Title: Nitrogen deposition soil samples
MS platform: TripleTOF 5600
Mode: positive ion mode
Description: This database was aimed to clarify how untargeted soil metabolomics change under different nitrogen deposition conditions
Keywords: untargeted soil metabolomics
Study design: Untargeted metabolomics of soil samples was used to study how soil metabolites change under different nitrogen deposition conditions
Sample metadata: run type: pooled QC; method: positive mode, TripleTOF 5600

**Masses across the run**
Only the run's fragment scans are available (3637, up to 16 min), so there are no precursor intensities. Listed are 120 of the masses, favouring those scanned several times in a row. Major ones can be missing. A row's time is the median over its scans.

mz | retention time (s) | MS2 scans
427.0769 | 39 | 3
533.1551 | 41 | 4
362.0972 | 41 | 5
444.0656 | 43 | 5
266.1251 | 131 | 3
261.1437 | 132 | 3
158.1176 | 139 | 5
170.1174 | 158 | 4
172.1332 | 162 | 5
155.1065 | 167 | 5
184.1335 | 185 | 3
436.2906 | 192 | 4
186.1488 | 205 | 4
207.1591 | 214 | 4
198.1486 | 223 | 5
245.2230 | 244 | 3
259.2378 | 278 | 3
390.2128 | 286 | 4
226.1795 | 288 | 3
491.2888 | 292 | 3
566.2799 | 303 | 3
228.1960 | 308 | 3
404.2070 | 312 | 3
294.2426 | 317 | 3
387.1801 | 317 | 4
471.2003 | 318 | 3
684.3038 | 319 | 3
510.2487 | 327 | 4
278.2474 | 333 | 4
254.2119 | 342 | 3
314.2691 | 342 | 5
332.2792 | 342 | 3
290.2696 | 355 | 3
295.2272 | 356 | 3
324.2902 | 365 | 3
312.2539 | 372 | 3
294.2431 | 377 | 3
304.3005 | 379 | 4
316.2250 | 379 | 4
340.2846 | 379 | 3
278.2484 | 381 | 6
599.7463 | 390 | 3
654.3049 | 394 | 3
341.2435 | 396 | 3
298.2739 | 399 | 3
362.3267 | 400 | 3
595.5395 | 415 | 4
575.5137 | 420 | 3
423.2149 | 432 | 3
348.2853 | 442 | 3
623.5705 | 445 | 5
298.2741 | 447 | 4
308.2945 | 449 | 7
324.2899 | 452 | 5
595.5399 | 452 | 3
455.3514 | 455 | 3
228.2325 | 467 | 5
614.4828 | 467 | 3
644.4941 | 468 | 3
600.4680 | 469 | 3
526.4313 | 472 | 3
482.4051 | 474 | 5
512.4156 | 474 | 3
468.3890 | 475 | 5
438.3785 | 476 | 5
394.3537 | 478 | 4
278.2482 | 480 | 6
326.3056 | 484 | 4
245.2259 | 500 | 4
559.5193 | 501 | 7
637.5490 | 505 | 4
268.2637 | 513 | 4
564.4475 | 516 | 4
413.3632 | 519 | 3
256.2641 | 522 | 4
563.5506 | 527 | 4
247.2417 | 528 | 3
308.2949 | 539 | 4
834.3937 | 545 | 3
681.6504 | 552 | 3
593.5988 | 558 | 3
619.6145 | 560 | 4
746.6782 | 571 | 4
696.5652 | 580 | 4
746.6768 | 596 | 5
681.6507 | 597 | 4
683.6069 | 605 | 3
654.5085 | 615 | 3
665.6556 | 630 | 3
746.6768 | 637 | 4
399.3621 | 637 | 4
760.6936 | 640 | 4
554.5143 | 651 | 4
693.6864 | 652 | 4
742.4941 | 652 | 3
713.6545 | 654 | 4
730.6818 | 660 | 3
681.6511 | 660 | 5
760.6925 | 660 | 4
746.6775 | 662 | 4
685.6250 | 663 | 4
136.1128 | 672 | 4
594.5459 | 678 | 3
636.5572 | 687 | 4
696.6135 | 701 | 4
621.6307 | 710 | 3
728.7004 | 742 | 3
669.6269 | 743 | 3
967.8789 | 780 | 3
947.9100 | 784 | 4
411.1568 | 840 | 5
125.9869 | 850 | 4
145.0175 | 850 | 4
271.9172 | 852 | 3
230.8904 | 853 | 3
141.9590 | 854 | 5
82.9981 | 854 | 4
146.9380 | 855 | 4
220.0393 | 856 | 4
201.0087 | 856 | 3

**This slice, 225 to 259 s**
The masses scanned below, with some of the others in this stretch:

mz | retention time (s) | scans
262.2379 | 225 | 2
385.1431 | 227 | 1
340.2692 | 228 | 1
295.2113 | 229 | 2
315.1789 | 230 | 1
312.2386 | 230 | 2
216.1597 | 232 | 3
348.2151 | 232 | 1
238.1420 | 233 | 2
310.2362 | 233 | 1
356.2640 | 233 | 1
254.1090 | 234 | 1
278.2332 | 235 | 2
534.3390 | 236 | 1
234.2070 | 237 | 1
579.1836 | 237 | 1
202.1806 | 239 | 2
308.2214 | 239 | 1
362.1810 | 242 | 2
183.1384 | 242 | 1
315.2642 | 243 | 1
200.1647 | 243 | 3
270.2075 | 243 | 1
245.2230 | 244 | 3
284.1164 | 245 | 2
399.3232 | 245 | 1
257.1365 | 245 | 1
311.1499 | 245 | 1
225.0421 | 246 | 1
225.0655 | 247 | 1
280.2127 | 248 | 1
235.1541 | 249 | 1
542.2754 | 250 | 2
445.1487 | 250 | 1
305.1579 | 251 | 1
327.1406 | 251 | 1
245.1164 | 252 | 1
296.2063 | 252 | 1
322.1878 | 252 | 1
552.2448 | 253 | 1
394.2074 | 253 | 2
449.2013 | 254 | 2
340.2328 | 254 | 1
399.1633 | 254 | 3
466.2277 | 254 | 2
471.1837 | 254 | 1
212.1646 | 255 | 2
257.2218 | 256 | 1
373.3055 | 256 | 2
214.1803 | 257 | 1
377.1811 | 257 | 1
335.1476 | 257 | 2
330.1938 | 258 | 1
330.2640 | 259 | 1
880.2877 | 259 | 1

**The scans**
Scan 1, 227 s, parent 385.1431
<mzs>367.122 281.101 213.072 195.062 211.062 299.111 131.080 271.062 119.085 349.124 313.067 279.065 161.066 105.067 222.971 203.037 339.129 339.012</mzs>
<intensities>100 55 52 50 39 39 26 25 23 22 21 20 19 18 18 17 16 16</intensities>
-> Mass differences fit 2 H2O to 349.124. No formula scored well. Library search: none.

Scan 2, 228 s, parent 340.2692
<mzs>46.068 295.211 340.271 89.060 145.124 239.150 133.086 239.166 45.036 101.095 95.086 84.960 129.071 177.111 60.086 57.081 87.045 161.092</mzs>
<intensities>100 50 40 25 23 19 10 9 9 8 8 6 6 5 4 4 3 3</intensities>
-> Mass differences fit C2H7N to 295.211. Small ions: 129.071 C10H9+, 95.086 C7H11+, 89.060 C4H9O2+. No formula scored well. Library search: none.

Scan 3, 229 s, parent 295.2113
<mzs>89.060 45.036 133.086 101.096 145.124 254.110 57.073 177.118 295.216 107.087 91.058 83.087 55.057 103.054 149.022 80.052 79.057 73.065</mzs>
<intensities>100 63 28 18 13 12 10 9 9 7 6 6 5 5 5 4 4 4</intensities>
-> Tentatively 2-[2-[2-[2-(2-butoxyethoxy)ethoxy]ethoxy]ethoxy]ethanol, CCCCOCCOCCOCCOCCOCCO (C14H30O6, [M+H]+). Likely class: Organooxygen compounds.
Candidates for C14H30O6 [M+H]+, with the chance of each: 2-[2-[2-[2-(2-butoxyethoxy)ethoxy]ethoxy]ethoxy]ethanol, CCCCOCCOCCOCCOCCOCCO: 64%; not listed: 36%
Annotated peaks: 73.065: C4H9O+; 83.087: C6H11+; 89.060: C4H9O2+; 101.096: C6H13O+; 103.054: C8H7+; 133.086: C6H13O3+

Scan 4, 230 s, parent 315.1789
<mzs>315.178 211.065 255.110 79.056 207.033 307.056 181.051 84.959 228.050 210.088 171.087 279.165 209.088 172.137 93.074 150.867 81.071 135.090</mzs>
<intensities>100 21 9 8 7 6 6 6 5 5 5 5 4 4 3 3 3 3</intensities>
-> Small ions: 171.087 C6H11N4O2+, 81.071 C6H9+. No formula scored well. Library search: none.

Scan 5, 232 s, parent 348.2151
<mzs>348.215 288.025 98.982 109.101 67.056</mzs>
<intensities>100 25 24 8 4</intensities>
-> Best ion formula, uncertain: C18H31NNaO4+. This ion alone may not settle the call.

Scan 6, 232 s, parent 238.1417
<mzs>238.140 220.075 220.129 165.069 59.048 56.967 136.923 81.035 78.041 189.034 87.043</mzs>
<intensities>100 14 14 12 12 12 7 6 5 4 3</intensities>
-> Ion formula C11H21NNaO3+; adduct and structure open. This ion alone may not settle the call.

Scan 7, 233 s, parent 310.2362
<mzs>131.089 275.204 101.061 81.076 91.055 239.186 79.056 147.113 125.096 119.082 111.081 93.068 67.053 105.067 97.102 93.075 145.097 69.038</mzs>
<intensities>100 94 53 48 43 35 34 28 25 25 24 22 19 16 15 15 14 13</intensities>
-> Best ion formula, uncertain: C18H32NO3+. This scan alone may not settle the call. Much of the strong signal is not assigned to this ion.

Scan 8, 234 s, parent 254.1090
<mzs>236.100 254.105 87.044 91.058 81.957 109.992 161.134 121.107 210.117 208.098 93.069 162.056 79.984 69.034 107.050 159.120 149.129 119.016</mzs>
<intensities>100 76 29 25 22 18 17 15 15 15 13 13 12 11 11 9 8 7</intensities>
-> Mass differences fit H2O to 236.100. No formula scored well. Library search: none.

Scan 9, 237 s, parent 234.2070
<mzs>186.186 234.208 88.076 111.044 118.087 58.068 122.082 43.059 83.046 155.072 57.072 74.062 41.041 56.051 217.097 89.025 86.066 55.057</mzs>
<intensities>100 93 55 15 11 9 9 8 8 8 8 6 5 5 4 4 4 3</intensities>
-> C12H28NO3+; most likely C12H27NO3 as [M+H]+. No structure assigned. Likely class: Organonitrogen compounds.
Candidates for C12H27NO3 [M+H]+, with the chance of each: N,N-bis(2-hydroxyethyl)octan-1-amine oxide, CCCCCCCC[N+]([O-])(CCO)CCO: 52%; CCCCC(CC)C[N+]([O-])(CCO)CCO (in silico): 3%; not listed: 45%
Annotated peaks: 88.076: C4H10NO+; 118.087: C5H12NO2+; 122.082: C4H12NO3+; 186.186: C11H24NO+ loss of CH4O2; 234.208: C12H28NO3+ precursor

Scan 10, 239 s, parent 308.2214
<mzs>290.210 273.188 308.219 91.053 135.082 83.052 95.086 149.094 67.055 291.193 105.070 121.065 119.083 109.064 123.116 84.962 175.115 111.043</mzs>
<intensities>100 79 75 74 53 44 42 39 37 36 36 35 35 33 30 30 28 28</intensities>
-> Mass differences fit H2O to 290.210. Small ions: 135.082 C9H11O+, 105.070 C8H9+, 95.086 C7H11+, 67.055 C5H7+. No formula scored well. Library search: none.

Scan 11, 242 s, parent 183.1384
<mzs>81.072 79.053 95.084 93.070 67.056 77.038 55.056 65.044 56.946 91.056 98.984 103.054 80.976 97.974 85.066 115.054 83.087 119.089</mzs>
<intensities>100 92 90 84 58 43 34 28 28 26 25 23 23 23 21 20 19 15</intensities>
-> Ion formula C11H19O2+; adduct and structure open. This ion alone may not settle the call. Much of the strong signal is not assigned to this ion.

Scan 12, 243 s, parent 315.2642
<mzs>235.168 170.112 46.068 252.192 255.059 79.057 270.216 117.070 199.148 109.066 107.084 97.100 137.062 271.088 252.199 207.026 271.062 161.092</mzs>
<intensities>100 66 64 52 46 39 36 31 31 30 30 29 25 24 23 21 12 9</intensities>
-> Small ions: 161.092 C6H13N2O3+, 109.066 C7H9O+, 97.100 C7H13+. No formula scored well. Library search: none.

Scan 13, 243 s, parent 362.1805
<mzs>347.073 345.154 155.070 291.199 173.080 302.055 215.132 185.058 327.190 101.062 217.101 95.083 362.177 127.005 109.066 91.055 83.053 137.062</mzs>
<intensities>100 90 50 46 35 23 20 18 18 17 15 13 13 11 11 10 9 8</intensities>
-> Ion formula C16H28NO8+; adduct and structure open. This scan alone may not settle the call.

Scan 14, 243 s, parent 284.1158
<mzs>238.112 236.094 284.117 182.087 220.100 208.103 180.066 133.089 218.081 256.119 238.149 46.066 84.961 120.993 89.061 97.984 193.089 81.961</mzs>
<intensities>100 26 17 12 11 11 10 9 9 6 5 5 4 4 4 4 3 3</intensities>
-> Mass differences fit CH2O2 to 238.112, CH2O2 + H2O to 220.100. Candidate ion formulas, none certain: C13H19ClN3O2+, score 0.38. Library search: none.

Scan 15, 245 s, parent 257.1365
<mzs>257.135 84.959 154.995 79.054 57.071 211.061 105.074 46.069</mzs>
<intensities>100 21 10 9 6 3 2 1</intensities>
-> Ion formula C11H22NaO5+; adduct and structure open. This ion alone may not settle the call.

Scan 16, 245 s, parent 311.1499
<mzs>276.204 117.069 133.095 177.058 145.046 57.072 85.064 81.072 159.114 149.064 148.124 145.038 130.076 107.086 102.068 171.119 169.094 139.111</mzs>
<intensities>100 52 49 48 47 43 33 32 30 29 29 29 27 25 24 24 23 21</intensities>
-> Best ion formula, uncertain: C16H23O6+. Much of the strong signal is not assigned to this ion.

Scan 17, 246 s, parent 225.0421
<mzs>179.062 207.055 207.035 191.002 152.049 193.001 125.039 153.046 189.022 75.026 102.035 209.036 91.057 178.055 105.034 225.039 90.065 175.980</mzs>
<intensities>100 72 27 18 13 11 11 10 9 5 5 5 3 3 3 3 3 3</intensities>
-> Likely siloxane background ion. This scan alone may not settle the call.

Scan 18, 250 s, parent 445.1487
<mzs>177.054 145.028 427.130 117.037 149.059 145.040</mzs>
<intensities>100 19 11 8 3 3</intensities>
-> Tentatively Diferuloyl glycerol, COc1cc(C=CC(=O)OCC(O)COC(=O)C=Cc2ccc(O)c(OC)c2)ccc1O (C23H24O9, [M+H]+). Likely class: Cinnamic acids and derivatives.
Candidates for C23H24O9 [M+H]+, with the chance of each: Diferuloyl glycerol, COc1cc(C=CC(=O)OCC(O)COC(=O)C=Cc2ccc(O)c(OC)c2)ccc1O: 59%; 1,2-diferuloyl-glycerol, COc1cc(C=CC(=O)OCC(CO)OC(=O)C=Cc2ccc(O)c(OC)c2)ccc1O: 26%; not listed: 15%
Annotated peaks: 145.028: C9H5O2+; 177.054: C10H9O3+

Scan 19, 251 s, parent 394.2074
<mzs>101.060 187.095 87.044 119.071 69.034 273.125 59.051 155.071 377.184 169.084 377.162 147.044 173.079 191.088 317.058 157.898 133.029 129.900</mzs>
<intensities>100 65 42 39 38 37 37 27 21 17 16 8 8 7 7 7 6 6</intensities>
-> C17H32NO9+; most likely C17H28O9 as [M+NH4]+. No structure assigned. Likely class: Carboxylic acids and derivatives. This scan alone may not settle the call.
Candidates for C17H28O9 [M+NH4]+, with the chance of each: COC(=O)CC(C)OC(=O)CC(C)OC(=O)CC(C)OC(=O)CC(C)O (in silico): 15%; not listed: 85%
Annotated peaks: 69.034: C4H5O+; 87.044: C4H7O2+; 101.060: C5H9O2+; 119.071: C5H11O3+; 133.029: C8H5O2+; 147.044: C9H7O2+; 155.071: C8H11O3+

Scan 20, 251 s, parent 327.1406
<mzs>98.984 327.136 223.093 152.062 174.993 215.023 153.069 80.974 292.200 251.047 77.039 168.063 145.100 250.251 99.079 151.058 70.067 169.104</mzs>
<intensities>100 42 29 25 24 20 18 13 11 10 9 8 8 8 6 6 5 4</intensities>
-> C14H24NaO7+; most likely C14H24O7 as [M+Na]+. No structure assigned. This ion alone may not settle the call.
Annotated peaks: 77.039: C6H5+; 99.079: C6H11O+; 152.062: C12H8+•; 153.069: C12H9+; 223.093: C10H16NaO4+

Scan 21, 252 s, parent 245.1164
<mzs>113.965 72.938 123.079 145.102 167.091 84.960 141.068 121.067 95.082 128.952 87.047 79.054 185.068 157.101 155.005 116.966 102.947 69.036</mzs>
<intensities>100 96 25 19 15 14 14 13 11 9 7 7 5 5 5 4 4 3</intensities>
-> Likely inorganic or metal-containing ion.

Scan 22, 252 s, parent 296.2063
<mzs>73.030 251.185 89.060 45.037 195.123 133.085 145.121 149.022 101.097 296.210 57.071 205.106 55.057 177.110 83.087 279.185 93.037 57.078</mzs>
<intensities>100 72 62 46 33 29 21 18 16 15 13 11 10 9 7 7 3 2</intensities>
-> C13H30NO6+; most likely C13H26O6 as [M+NH4]+. No structure assigned.
Candidates for C13H26O6 [M+NH4]+, with the chance of each: CCCCOCCOCCOCCOCCOC=O (in silico): 22%; not listed: 78%
Annotated peaks: 57.071: C4H9+; 89.060: C4H9O2+; 101.097: C6H13O+; 133.085: C6H13O3+; 145.121: C8H17O2+; 195.123: C8H19O5+; 251.185: C12H27O5+ loss of CH3NO; 296.210: C13H30NO6+ precursor

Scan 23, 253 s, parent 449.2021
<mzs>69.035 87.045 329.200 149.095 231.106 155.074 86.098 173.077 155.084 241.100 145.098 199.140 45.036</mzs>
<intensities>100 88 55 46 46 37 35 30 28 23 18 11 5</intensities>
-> Small ions: 87.045 C4H7O2+, 86.098 C5H12N+. No formula scored well. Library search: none.

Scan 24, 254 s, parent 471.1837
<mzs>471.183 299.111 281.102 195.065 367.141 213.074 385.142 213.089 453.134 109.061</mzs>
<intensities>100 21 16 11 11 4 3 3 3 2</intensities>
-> [M+Na]+ of C20H32O11, probably CC(O)CC(=O)OC(C)CC(=O)OC(C)CC(=O)OC(C)CC(=O)OC(C)CC(=O)O. Likely class: Carboxylic acids and derivatives.
Candidates for C20H32O11 [M+Na]+, with the chance of each: CC(O)CC(=O)OC(C)CC(=O)OC(C)CC(=O)OC(C)CC(=O)OC(C)CC(=O)O: 77%; not listed: 23%
Annotated peaks: 109.061: C5H10NaO+; 195.065: C10H11O4+; 213.074: C8H14NaO5+; 213.089: C12H14NaO2+; 367.141: C18H23O8+; 471.183: C20H32NaO11+ precursor

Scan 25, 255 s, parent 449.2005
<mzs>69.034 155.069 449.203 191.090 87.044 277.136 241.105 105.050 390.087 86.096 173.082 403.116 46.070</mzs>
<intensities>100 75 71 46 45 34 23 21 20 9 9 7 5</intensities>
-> Appears at about the same time as scan 24, and together they fit one molecule, C20H32O11, as [M+Na]+ there and [M+H]+ here. So this ion is probably C20H33O11+.
Candidates for C20H32O11 [M+H]+, with the chance of each: CC(O)CC(=O)OC(C)CC(=O)OC(C)CC(=O)OC(C)CC(=O)OC(C)CC(=O)O: 47%; not listed: 53%
Annotated peaks: 69.034: C4H5O+; 87.044: C4H7O2+; 173.082: C8H13O4+; 191.090: C8H15O5+; 449.203: C20H33O11+ precursor

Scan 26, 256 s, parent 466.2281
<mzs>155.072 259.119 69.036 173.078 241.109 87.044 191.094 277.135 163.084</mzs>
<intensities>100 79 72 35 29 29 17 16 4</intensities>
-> Comes out with scan 24, and the two masses fit one molecule, C20H32O11, as [M+Na]+ there and [M+NH4]+ here. That would make the ion C20H36NO11+.

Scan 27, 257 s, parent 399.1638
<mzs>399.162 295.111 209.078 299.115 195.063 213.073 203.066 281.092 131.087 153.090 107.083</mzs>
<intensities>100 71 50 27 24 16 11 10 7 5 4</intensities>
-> Comes out with scan 19, and together they fit one molecule, C17H28O9, as [M+NH4]+ there and [M+Na]+ here. That would make the ion C17H28NaO9+.

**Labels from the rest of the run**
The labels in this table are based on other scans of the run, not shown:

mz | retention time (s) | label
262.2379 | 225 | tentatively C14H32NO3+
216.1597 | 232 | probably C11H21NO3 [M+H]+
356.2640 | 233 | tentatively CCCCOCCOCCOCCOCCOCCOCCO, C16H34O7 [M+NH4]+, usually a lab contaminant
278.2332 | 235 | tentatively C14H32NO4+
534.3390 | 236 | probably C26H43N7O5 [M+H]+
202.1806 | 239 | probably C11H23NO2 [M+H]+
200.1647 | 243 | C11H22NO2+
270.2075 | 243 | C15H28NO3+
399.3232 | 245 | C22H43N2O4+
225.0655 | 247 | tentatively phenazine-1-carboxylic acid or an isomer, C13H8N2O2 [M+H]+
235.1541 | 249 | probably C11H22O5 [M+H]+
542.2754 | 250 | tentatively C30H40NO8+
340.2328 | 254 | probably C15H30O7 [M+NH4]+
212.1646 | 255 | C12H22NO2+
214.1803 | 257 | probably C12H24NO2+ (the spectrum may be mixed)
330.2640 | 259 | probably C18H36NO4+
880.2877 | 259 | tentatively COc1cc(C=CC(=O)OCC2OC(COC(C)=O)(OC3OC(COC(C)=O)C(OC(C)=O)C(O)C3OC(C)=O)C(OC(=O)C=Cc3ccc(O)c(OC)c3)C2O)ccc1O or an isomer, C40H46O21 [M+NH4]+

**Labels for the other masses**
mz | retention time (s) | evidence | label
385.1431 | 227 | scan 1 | unlabelled
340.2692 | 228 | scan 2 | unlabelled
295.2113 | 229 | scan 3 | tentatively 2-[2-[2-[2-(2-butoxyethoxy)ethoxy]ethoxy]ethoxy]ethanol, C14H30O6 [M+H]+, usually a lab contaminant
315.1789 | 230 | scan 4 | unlabelled
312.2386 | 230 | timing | probably [M+NH4]+ of the molecule that gives 295.2113 (C14H30O6), usually a lab contaminant
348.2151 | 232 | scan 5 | tentatively C18H31NNaO4+
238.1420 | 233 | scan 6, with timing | probably [M+Na]+ of the molecule that gives 216.1597 (C11H21NO3)
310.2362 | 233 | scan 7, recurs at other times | tentatively C18H32NO3+ (the spectrum may be mixed) (perhaps background, or a peak's tail)
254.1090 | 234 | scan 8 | unlabelled
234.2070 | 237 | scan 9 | probably C12H27NO3 [M+H]+
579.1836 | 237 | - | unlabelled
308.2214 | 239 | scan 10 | unlabelled
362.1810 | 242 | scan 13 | probably C16H28NO8+
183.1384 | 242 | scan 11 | probably C11H19O2+ (the spectrum may be mixed)
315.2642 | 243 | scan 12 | unlabelled
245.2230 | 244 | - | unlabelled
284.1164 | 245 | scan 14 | unlabelled
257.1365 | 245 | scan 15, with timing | probably [M+Na]+ of the molecule that gives 235.1541 (C11H22O5)
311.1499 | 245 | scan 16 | tentatively C16H23O6+ (the spectrum may be mixed)
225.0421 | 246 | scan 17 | probably a siloxane background ion
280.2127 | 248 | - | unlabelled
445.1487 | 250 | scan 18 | tentatively Diferuloyl glycerol, C23H24O9 [M+H]+
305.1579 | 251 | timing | probably [M+H]+ of the molecule that gives 327.1406 (C14H24O7)
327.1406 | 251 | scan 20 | probably C14H24O7 [M+Na]+
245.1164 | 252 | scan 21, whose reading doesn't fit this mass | unlabelled
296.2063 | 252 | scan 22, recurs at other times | probably C13H26O6 [M+NH4]+ (perhaps background, or a peak's tail)
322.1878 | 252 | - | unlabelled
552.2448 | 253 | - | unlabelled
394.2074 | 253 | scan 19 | probably C17H28O9 [M+NH4]+
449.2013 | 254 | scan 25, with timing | probably [M+H]+ of the molecule that gives 471.1837 (C20H32O11)
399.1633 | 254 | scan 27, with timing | probably [M+Na]+ of the molecule that gives 394.2074 (C17H28O9)
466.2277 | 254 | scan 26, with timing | probably [M+NH4]+ of the molecule that gives 471.1837 (C20H32O11)
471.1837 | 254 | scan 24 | likely CC(O)CC(=O)OC(C)CC(=O)OC(C)CC(=O)OC(C)CC(=O)OC(C)CC(=O)O, C20H32O11 [M+Na]+
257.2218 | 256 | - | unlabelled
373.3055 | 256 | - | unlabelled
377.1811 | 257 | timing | probably [M+H]+ of the molecule that gives 394.2074 (C17H28O9)
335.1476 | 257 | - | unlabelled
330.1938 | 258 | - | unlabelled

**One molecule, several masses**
- At 229 s, 2 masses probably come from one molecule, tentatively 2-[2-[2-[2-(2-butoxyethoxy)ethoxy]ethoxy]ethoxy]ethanol (C14H30O6), usually a lab contaminant: 295.2113 [M+H]+ and 312.2386 [M+NH4]+.
- At 232 s, 2 masses probably come from one molecule, C11H21NO3: 216.1597 [M+H]+ and 238.1420 [M+Na]+.
- At 249 s, 2 masses probably come from one molecule, C11H22O5: 235.1541 [M+H]+ and 257.1365 [M+Na]+.
- At 251 s, 2 masses probably come from one molecule, C14H24O7: 327.1406 [M+Na]+ and 305.1579 [M+H]+.
- At 253 s, 3 masses probably come from one molecule, C17H28O9: 394.2074 [M+NH4]+, 377.1811 [M+H]+ and 399.1633 [M+Na]+.
- At 254 s, 3 masses probably come from one molecule, likely CC(O)CC(=O)OC(C)CC(=O)OC(C)CC(=O)OC(C)CC(=O)OC(C)CC(=O)O (C20H32O11): 471.1837 [M+Na]+, 449.2013 [M+H]+ and 466.2277 [M+NH4]+.